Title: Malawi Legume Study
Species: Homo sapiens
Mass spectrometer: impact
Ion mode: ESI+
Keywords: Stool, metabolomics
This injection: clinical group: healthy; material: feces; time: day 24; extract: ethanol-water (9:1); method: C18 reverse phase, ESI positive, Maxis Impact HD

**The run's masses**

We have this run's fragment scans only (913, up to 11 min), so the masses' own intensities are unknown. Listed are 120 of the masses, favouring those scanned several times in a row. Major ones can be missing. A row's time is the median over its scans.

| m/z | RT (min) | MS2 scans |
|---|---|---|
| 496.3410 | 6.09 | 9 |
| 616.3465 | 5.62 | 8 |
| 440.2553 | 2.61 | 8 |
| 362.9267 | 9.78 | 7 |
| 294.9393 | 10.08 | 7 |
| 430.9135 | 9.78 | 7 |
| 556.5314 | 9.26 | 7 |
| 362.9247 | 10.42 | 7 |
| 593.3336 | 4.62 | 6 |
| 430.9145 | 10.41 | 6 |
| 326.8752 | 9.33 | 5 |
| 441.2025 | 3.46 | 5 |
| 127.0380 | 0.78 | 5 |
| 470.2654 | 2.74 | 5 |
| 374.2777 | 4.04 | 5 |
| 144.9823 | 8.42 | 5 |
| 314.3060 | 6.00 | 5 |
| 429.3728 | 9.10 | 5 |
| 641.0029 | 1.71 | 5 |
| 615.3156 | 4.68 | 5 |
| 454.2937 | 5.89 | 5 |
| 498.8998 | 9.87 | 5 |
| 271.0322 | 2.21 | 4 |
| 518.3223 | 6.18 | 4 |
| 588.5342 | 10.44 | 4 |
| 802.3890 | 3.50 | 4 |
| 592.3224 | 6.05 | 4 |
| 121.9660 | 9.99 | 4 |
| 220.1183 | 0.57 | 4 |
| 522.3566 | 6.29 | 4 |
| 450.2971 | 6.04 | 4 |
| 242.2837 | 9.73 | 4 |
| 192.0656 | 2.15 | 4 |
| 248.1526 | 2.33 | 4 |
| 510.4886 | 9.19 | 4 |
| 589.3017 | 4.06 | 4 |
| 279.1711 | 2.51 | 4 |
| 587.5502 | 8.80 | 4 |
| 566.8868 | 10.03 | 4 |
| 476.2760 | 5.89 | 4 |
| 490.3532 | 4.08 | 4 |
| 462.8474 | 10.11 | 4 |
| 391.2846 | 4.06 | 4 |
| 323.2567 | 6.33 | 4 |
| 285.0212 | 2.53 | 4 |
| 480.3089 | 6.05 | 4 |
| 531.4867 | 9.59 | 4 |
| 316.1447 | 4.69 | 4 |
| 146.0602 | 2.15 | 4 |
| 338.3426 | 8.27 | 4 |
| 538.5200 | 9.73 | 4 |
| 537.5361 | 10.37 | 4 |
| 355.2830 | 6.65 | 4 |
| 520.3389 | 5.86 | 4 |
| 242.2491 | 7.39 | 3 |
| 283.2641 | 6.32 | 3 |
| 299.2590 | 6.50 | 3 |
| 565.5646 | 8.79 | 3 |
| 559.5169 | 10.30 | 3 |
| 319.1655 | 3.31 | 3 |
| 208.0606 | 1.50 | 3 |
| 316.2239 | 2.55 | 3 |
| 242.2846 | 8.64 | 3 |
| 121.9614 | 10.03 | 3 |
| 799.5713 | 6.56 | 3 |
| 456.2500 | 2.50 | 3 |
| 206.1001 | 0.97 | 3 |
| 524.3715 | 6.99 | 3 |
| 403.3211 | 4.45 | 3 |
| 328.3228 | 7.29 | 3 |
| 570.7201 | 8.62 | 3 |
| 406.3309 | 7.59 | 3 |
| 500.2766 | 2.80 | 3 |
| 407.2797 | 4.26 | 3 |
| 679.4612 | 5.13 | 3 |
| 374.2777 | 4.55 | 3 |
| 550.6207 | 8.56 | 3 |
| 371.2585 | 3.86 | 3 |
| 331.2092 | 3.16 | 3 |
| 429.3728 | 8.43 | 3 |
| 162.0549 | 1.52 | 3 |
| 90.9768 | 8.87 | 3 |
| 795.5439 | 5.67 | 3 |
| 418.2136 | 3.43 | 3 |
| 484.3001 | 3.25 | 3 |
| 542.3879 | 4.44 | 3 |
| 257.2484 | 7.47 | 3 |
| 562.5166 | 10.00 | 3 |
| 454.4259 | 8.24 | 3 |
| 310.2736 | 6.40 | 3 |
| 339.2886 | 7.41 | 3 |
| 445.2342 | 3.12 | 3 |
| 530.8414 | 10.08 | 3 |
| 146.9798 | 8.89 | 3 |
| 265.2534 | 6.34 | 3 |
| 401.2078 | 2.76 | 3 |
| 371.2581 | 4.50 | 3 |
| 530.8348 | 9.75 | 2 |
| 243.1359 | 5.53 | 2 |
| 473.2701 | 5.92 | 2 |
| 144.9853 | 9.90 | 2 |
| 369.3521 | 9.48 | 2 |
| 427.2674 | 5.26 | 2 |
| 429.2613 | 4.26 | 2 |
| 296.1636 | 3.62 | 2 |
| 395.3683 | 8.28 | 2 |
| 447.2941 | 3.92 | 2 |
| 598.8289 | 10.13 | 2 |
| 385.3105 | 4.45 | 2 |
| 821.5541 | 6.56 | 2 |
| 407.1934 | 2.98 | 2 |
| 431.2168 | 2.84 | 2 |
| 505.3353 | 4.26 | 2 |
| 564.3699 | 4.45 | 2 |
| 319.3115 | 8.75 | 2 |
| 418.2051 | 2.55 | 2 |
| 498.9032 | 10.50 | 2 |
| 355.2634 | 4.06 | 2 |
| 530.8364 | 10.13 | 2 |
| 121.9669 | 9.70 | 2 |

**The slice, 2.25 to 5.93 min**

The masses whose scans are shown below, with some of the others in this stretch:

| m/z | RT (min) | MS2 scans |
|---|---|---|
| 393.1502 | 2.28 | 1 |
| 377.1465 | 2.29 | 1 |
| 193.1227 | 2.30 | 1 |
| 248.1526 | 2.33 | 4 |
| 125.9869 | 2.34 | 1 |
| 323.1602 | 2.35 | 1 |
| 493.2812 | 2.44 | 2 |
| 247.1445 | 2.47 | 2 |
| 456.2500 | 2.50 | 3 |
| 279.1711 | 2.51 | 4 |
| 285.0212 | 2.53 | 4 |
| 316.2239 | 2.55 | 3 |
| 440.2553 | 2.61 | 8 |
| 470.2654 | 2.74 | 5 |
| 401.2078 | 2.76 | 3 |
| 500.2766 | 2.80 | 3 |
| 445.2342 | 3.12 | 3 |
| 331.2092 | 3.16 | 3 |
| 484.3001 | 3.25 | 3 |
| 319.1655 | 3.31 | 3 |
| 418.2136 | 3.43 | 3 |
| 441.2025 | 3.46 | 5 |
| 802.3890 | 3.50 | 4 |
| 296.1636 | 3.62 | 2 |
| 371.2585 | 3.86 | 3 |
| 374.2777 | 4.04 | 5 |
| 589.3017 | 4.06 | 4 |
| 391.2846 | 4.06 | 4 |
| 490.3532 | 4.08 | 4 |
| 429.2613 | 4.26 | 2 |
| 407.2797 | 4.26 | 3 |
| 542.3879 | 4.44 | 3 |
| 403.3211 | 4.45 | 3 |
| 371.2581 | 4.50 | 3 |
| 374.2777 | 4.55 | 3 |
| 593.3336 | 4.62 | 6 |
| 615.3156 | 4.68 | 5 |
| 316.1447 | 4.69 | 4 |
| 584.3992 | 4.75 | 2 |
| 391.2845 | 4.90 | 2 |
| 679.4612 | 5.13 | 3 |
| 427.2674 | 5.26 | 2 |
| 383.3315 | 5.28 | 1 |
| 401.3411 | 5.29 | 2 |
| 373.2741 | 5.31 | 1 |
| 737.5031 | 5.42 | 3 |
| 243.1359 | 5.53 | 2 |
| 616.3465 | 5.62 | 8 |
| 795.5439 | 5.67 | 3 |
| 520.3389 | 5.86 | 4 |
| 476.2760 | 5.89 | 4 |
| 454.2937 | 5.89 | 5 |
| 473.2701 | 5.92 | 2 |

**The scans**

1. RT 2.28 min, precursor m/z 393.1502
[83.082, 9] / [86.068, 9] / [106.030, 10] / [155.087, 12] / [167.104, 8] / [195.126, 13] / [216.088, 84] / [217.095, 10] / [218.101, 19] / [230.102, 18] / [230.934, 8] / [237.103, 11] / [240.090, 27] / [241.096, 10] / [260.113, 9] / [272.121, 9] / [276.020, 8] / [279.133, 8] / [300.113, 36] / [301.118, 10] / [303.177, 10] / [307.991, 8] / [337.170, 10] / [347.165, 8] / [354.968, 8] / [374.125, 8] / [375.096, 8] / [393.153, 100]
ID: Likely formula C16H20N6O6 ([M+H]+, ion C16H21N6O6+). A better scan would help confirm this. Confidence 0.70.
Ranked candidates for C16H20N6O6 [M+H]+: 0.28 COC(=O)NC(C(=O)OC)C(O)Cc1c(C)nc2n(C)c3nc[nH]c3c(=O)n12; 0.72 not listed
Peaks: 393.153: C16H21N6O6+ (precursor); 218.101: C9H16NO5+; 167.104: C6H11N6+; 155.087: C12H11+; 106.030: C6H4NO+

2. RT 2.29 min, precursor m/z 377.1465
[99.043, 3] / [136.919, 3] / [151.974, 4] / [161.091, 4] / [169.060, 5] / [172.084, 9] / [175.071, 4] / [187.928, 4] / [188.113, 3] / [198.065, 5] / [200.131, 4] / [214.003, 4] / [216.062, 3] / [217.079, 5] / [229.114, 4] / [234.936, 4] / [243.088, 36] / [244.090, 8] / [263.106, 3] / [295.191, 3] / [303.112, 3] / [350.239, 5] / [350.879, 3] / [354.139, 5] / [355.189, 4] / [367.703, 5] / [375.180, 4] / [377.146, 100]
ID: Tentatively Riboflavin, Cc1cc2nc3c(=O)[nH]c(=O)nc-3n(CC(O)C(O)C(O)CO)c2cc1C (C17H20N4O6, [M+H]+). Confidence 0.56. Likely class: Pteridines and derivatives.
Ranked candidates for C17H20N4O6 [M+H]+: 0.56 Riboflavin, Cc1cc2nc3c(=O)[nH]c(=O)nc-3n(CC(O)C(O)C(O)CO)c2cc1C; 0.09 Cc1ccc2c(nc3c(=O)[nH]c(=O)nc-3n2CC(O)C(O)C(O)CO)c1C; 0.35 not listed
Peaks: 377.146: C17H21N4O6+ (precursor); 216.062: C7H10N3O5+; 198.065: C11H8N3O+; 175.071: C6H11N2O4+; 169.060: C7H9N2O3+; 161.091: C6H13N2O3+; 99.043: C5H7O2+

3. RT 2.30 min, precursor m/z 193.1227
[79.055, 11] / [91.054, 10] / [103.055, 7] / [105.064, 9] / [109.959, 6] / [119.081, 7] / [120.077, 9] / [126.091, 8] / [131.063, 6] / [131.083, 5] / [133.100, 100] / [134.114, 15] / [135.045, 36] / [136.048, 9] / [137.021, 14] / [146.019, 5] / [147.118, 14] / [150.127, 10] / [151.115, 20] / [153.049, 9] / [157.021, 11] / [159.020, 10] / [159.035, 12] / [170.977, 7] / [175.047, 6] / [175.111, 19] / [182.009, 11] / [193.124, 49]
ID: Likely formula C12H16O2 ([M+H]+, ion C12H17O2+). Confidence 0.81.
Ranked candidates for C12H16O2 [M+H]+: 0.15 (4-prop-1-en-2-ylcyclohex-2-en-1-ylidene)methyl acetate, C=C(C)C1C=CC(=COC(C)=O)CC1; 0.10 CC(=O)OC1CC2CC1C1CC=CC21; 0.75 not listed
Peaks: 193.124: C12H17O2+ (precursor); 175.111: C12H15O+ (H2O lost); 135.045: C8H7O2+ (C4H10 lost); 133.100: C10H13+ (C2H4O2 lost); 103.055: C8H7+ (C4H10O2 lost); 91.054: C7H7+; 79.055: C6H7+

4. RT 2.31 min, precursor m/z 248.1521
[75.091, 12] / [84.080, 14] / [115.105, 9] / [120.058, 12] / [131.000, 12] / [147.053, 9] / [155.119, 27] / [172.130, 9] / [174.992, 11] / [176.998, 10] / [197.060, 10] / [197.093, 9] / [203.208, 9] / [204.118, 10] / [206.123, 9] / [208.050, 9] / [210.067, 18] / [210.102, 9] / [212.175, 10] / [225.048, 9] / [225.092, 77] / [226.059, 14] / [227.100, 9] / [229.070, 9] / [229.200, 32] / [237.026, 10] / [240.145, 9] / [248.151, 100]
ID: Precursor loses HCl to 212.175. Fragments with one fitting formula: 155.119 C8H15N2O+, 84.080 C5H10N+, 75.091 C3H11N2+. Often a marker: 84.080 (lysine or pipecolate immonium); isomers are possible.

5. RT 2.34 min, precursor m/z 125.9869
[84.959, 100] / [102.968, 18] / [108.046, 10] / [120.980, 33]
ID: Probably not a sample metabolite as such: calcium adduct ion, CaC3H4NO2+. Confidence 0.65.

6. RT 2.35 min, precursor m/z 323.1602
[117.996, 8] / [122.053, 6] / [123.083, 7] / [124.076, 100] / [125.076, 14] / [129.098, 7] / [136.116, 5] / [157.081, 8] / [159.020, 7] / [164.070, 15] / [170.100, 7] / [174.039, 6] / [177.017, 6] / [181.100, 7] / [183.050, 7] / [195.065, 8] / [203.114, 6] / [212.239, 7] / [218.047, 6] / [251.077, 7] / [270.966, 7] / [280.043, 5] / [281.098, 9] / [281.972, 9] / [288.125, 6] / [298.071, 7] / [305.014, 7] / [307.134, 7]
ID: Likely formula C16H22N2O5 ([M+H]+, ion C16H23N2O5+). Confidence 0.73.
Peaks: 288.125: C16H18NO4+ (H2O + NH3 lost); 195.065: C10H11O4+; 177.017: C9H5O4+; 174.039: C6H8NO5+; 164.070: C9H10NO2+; 124.076: C7H10NO+

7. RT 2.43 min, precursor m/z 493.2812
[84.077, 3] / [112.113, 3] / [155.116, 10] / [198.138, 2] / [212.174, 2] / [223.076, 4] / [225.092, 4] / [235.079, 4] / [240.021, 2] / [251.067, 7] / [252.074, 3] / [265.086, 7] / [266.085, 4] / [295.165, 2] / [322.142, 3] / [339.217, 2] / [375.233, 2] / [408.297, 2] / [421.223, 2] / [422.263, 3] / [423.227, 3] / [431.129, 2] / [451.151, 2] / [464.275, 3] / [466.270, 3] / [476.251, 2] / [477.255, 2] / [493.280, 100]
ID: The ion is C28H37N4O4+. A better scan would help confirm this.

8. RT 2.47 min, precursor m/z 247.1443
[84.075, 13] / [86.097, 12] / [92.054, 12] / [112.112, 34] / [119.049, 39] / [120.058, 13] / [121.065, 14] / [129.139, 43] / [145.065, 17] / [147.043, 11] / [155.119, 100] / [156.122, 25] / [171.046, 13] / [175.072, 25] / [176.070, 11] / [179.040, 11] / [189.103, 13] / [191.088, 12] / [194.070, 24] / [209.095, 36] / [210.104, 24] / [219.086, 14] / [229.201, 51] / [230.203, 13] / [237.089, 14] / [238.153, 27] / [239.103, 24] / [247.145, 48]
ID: Tentative composition C14H19N2O2+. A better scan would help confirm this. Much of the strong signal is not assigned to this ion.

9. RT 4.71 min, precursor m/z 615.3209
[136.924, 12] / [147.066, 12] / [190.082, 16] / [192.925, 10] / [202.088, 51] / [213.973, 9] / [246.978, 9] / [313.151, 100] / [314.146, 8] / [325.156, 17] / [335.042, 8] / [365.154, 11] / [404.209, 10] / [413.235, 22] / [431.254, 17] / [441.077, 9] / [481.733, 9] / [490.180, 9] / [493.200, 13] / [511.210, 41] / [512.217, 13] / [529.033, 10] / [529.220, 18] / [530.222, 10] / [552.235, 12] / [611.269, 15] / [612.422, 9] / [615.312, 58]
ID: Tentative composition C33H44N4NaO6+. A better scan would help confirm this. Confidence 0.67.
Ranked candidates for C33H44N4O6 [M+Na]+: 0.29 Urobilinogen, CCC1=C(C)C(Cc2[nH]c(Cc3[nH]c(CC4NC(=O)C(C)=C4CC)c(C)c3CCC(=O)O)c(CCC(=O)O)c2C)NC1=O; 0.71 not listed
Peaks: 615.312: C33H44N4NaO6+ (precursor); 530.222: C28H33N3NaO6+ (C5H11N lost); 512.217: C28H31N3NaO5+; 511.210: C30H32NaO6+; 314.146: C15H21N3NaO3+; 202.088: C12H12NO2+; 190.082: C6H12N3O4+

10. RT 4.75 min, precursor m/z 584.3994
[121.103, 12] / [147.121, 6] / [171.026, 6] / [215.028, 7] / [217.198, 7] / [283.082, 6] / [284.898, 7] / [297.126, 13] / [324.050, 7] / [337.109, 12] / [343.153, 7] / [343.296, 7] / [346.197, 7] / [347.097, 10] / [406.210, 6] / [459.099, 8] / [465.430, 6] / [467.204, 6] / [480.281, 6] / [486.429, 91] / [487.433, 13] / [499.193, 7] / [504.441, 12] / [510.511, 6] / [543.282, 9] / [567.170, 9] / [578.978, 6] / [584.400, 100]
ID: Tentative composition C32H58NO6S+. Confidence 0.55.
Peaks: 584.400: C32H58NO6S+ (precursor); 504.441: C32H58NO3+ (SO3 lost); 486.429: C32H56NO2+ (H2O4S lost); 465.430: C30H57O3+; 217.198: C13H29S+; 171.026: C11H7S+; 147.121: C8H19S+

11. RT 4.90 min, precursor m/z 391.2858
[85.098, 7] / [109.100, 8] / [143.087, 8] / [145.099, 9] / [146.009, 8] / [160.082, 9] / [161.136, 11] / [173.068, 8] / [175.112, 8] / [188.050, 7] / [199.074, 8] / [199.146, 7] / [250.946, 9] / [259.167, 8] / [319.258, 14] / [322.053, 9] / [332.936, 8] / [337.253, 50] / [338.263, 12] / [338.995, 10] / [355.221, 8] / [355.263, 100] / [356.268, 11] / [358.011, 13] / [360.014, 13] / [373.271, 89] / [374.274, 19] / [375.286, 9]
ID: Likely formula C24H38O4 ([M+H]+, ion C24H39O4+). Confidence 0.72. Likely class: Steroids and steroid derivatives.
Peaks: 373.271: C24H37O3+ (H2O lost); 355.263: C24H35O2+ (2 H2O lost); 337.253: C24H33O+ (3 H2O lost); 199.074: C13H11O2+; 175.112: C12H15O+; 143.087: C11H11+

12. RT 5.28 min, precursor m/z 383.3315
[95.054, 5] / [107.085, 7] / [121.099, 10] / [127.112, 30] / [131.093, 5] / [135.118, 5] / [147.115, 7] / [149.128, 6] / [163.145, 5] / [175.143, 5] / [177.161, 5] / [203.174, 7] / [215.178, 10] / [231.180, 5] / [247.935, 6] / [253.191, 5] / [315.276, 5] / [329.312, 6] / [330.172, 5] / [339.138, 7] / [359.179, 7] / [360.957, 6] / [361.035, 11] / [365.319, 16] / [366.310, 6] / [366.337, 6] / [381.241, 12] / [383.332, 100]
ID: Tentative composition C27H43O+.

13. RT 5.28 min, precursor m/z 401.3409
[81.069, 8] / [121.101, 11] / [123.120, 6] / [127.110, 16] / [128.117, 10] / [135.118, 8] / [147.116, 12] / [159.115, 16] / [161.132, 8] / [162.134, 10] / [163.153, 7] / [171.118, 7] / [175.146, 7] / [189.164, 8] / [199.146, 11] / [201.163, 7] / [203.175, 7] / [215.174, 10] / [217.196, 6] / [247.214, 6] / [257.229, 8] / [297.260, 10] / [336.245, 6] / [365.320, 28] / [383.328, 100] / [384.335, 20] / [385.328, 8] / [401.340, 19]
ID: The ion is C27H45O2+. A better scan would help confirm this. Confidence 0.98.
Ranked candidates for C27H44O2 [M+H]+: 0.23 alfacalcidol, C=C1C(=CC=C2CCCC3(C)C2CCC3C(C)CCCC(C)C)CC(O)CC1O; 0.11 cholesta-5,7-dien-3beta,25-diol, CC(CCCC(C)(C)O)C1CCC2C3=CC=C4CC(O)CCC4(C)C3CCC21C; 0.09 CC(CCC1(O)CC1)C1CCC2C3CC=C4CC(C)(O)CCC4(C)C3CCC12C; 0.08 3beta-hydroxy-5-cholesten-26-al, CC(C=O)CCCC(C)C1CCC2C3CC=C4CC(O)CCC4(C)C3CCC12C; 0.06 25-epoxycholesterol, CC(CCC1OC1(C)C)C1CCC2C3CC=C4CC(O)CCC4(C)C3CCC12C; 0.43 not listed
Peaks: 401.340: C27H45O2+ (precursor); 383.328: C27H43O+ (H2O lost); 365.320: C27H41+ (2 H2O lost); 297.260: C22H33+; 217.196: C16H25+; 201.163: C15H21+; 189.164: C14H21+; 171.118: C13H15+; 161.132: C12H17+; 147.116: C11H15+; 121.101: C9H13+; 81.069: C6H9+

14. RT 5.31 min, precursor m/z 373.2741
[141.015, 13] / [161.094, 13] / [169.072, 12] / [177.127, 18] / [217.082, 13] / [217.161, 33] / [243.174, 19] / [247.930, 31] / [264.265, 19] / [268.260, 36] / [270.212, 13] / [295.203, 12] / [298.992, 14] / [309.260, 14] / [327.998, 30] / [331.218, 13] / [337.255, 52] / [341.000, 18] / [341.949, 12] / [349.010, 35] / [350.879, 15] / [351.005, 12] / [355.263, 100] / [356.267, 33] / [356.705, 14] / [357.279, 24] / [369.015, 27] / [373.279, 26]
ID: The ion is C24H37O3+. Much of the strong signal is not assigned to this ion.

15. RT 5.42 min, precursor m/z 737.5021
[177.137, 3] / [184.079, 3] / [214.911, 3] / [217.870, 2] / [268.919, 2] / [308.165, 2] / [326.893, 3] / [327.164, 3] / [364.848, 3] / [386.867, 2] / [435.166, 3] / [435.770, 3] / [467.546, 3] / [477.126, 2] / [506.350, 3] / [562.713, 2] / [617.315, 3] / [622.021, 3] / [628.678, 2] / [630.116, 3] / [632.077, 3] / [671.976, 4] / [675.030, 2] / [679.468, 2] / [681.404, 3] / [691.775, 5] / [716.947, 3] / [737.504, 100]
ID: Tentative composition C36H74NaO13+. This ion alone may not settle the call.

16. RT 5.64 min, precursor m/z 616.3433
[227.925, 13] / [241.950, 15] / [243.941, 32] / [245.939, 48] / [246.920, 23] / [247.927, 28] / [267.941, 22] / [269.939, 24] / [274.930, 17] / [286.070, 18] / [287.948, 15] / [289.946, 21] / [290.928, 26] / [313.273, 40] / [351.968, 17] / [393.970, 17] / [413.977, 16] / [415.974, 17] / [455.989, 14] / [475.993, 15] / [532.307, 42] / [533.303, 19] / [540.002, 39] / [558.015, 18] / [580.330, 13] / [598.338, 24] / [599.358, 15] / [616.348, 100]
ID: Tentative composition C27H55NO12P+. A better scan would help confirm this. Much of the strong signal is not assigned to this ion.

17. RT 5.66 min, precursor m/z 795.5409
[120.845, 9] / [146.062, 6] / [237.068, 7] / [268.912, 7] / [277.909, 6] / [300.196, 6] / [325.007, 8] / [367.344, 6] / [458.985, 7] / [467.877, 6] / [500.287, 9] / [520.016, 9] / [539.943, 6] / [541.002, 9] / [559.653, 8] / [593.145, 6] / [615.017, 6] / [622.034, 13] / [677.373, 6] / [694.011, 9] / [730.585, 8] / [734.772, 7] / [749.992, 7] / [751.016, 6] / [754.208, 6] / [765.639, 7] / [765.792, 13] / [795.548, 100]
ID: Tentative composition C39H80NaO14+. This ion alone may not settle the call.

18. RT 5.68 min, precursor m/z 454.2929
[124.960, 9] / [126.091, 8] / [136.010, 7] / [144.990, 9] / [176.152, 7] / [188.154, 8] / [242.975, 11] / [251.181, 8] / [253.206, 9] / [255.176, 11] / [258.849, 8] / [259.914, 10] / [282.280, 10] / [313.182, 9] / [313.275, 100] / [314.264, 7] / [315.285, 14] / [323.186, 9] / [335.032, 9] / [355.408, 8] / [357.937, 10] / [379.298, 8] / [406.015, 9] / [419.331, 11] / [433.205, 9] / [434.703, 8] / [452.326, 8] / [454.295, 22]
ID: Level 3: LPE 16:0 | C21H44NO7P | [M+H]+.
Peaks: 454.295: C21H45NO7P+ (precursor); 379.298: C20H44O4P+ (CHNO3 lost); 313.275: C19H37O3+; 282.280: C18H36NO+; 144.990: CH6O6P+; 126.091: C7H12NO+

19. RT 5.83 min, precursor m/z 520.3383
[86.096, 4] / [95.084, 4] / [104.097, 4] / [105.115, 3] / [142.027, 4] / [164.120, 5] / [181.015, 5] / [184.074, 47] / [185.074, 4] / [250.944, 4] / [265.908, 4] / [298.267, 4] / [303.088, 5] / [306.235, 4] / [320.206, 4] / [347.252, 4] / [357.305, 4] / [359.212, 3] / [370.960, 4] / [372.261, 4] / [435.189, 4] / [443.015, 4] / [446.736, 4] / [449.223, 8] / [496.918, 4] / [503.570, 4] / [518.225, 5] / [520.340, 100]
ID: Tentative composition C26H51NO7P+. Confidence 0.53.
Peaks: 520.340: C26H51NO7P+ (precursor); 184.074: C5H15NO4P+; 142.027: C2H9NO4P+; 86.096: C5H12N+

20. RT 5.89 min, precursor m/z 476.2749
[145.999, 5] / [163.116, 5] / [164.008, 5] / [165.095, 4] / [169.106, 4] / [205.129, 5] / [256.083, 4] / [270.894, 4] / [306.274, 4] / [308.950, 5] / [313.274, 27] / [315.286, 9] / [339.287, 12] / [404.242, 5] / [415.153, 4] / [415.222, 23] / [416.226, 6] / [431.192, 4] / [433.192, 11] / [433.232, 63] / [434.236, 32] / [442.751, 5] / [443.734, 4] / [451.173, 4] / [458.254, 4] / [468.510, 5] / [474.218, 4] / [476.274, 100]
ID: This mass peaks at the same time as that of scan 18, and the two masses fit one molecule, C21H44NO7P, as [M+H]+ there and [M+Na]+ here. Tentatively the lipid LPE 16:0 (C21H44NO7P, [M+Na]+). Confidence 0.61.
Peaks: 476.274: C21H44NNaO7P+ (precursor); 433.232: C19H39NaO7P+ (C2H5N lost); 415.222: C19H37NaO6P+ (C2H7NO lost); 339.287: C19H40NaO3+; 313.274: C19H37O3+; 306.274: C18H37NNaO+; 164.008: C2H8NNaO4P+; 145.999: C4H5NO3P+

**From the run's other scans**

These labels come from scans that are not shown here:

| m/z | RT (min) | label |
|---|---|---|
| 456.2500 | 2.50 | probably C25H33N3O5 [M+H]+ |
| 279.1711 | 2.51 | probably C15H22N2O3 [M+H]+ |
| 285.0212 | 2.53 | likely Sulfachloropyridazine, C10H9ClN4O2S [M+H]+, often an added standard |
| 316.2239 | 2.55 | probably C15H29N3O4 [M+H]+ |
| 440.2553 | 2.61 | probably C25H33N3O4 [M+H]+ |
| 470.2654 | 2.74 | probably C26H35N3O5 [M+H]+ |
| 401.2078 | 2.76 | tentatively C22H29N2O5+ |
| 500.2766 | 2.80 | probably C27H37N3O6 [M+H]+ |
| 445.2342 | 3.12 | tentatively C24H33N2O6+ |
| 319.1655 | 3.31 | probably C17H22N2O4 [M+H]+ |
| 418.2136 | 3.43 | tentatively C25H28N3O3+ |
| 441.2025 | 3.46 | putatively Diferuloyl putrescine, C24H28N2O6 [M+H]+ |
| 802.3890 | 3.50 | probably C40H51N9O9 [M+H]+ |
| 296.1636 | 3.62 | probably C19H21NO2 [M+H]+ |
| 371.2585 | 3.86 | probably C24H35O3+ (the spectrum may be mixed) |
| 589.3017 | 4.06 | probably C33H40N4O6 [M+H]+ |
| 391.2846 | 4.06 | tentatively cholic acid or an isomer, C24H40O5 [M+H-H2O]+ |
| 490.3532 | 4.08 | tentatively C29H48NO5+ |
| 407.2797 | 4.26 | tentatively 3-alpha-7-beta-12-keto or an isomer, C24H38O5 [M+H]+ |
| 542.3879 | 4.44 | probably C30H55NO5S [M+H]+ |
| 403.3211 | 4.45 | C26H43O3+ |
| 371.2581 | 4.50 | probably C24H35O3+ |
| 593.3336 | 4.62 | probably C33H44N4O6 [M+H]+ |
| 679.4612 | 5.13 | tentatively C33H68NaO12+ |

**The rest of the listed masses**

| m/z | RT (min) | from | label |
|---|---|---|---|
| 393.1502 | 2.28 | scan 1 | probably C16H20N6O6 [M+H]+ |
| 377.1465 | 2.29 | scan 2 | tentatively Riboflavin, C17H20N4O6 [M+H]+ |
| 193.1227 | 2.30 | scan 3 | probably C12H16O2 [M+H]+ |
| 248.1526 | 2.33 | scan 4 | not assigned |
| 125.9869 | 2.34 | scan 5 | probably a calcium adduct ion |
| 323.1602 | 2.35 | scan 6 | probably C16H22N2O5 [M+H]+ |
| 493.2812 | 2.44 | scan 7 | probably C28H37N4O4+ |
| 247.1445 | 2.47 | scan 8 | tentatively C14H19N2O2+ (the spectrum may be mixed) |
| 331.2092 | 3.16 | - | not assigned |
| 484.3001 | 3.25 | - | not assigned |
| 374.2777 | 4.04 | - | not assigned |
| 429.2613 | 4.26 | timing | probably [M+Na]+ of the molecule that gives 407.2797 (tentatively 3-alpha-7-beta-12-keto or an isomer) |
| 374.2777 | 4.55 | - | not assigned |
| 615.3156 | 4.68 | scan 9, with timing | probably [M+Na]+ of the molecule that gives 593.3336 (C33H44N4O6) |
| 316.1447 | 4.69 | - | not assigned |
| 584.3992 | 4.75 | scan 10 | tentatively C32H58NO6S+ |
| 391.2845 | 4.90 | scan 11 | probably C24H38O4 [M+H]+ |
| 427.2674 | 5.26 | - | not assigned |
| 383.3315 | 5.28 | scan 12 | tentatively C27H43O+ |
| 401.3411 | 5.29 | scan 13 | probably C27H45O2+ |
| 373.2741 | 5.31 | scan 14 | probably C24H37O3+ (the spectrum may be mixed) |
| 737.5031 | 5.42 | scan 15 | tentatively C36H74NaO13+ |
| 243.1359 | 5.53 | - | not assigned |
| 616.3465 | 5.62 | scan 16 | tentatively C27H55NO12P+ (the spectrum may be mixed) |
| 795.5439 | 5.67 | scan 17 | tentatively C39H80NaO14+ |
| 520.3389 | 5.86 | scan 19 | tentatively C26H51NO7P+ |
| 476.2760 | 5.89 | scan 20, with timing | probably [M+Na]+ of the molecule that gives 454.2937 (LPE 16:0) |
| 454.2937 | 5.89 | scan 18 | LPE 16:0, C21H44NO7P [M+H]+ |
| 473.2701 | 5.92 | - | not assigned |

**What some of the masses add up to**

- At 4.26 min, 2 masses probably come from one molecule, tentatively 3-alpha-7-beta-12-keto or an isomer (C24H38O5): 407.2797 [M+H]+ and 429.2613 [M+Na]+.
- At 4.62 min, 2 masses probably come from one molecule, C33H44N4O6: 593.3336 [M+H]+ and 615.3156 [M+Na]+.
- At 5.89 min, 2 masses probably come from one molecule, LPE 16:0 (C21H44NO7P): 454.2937 [M+H]+ and 476.2760 [M+Na]+.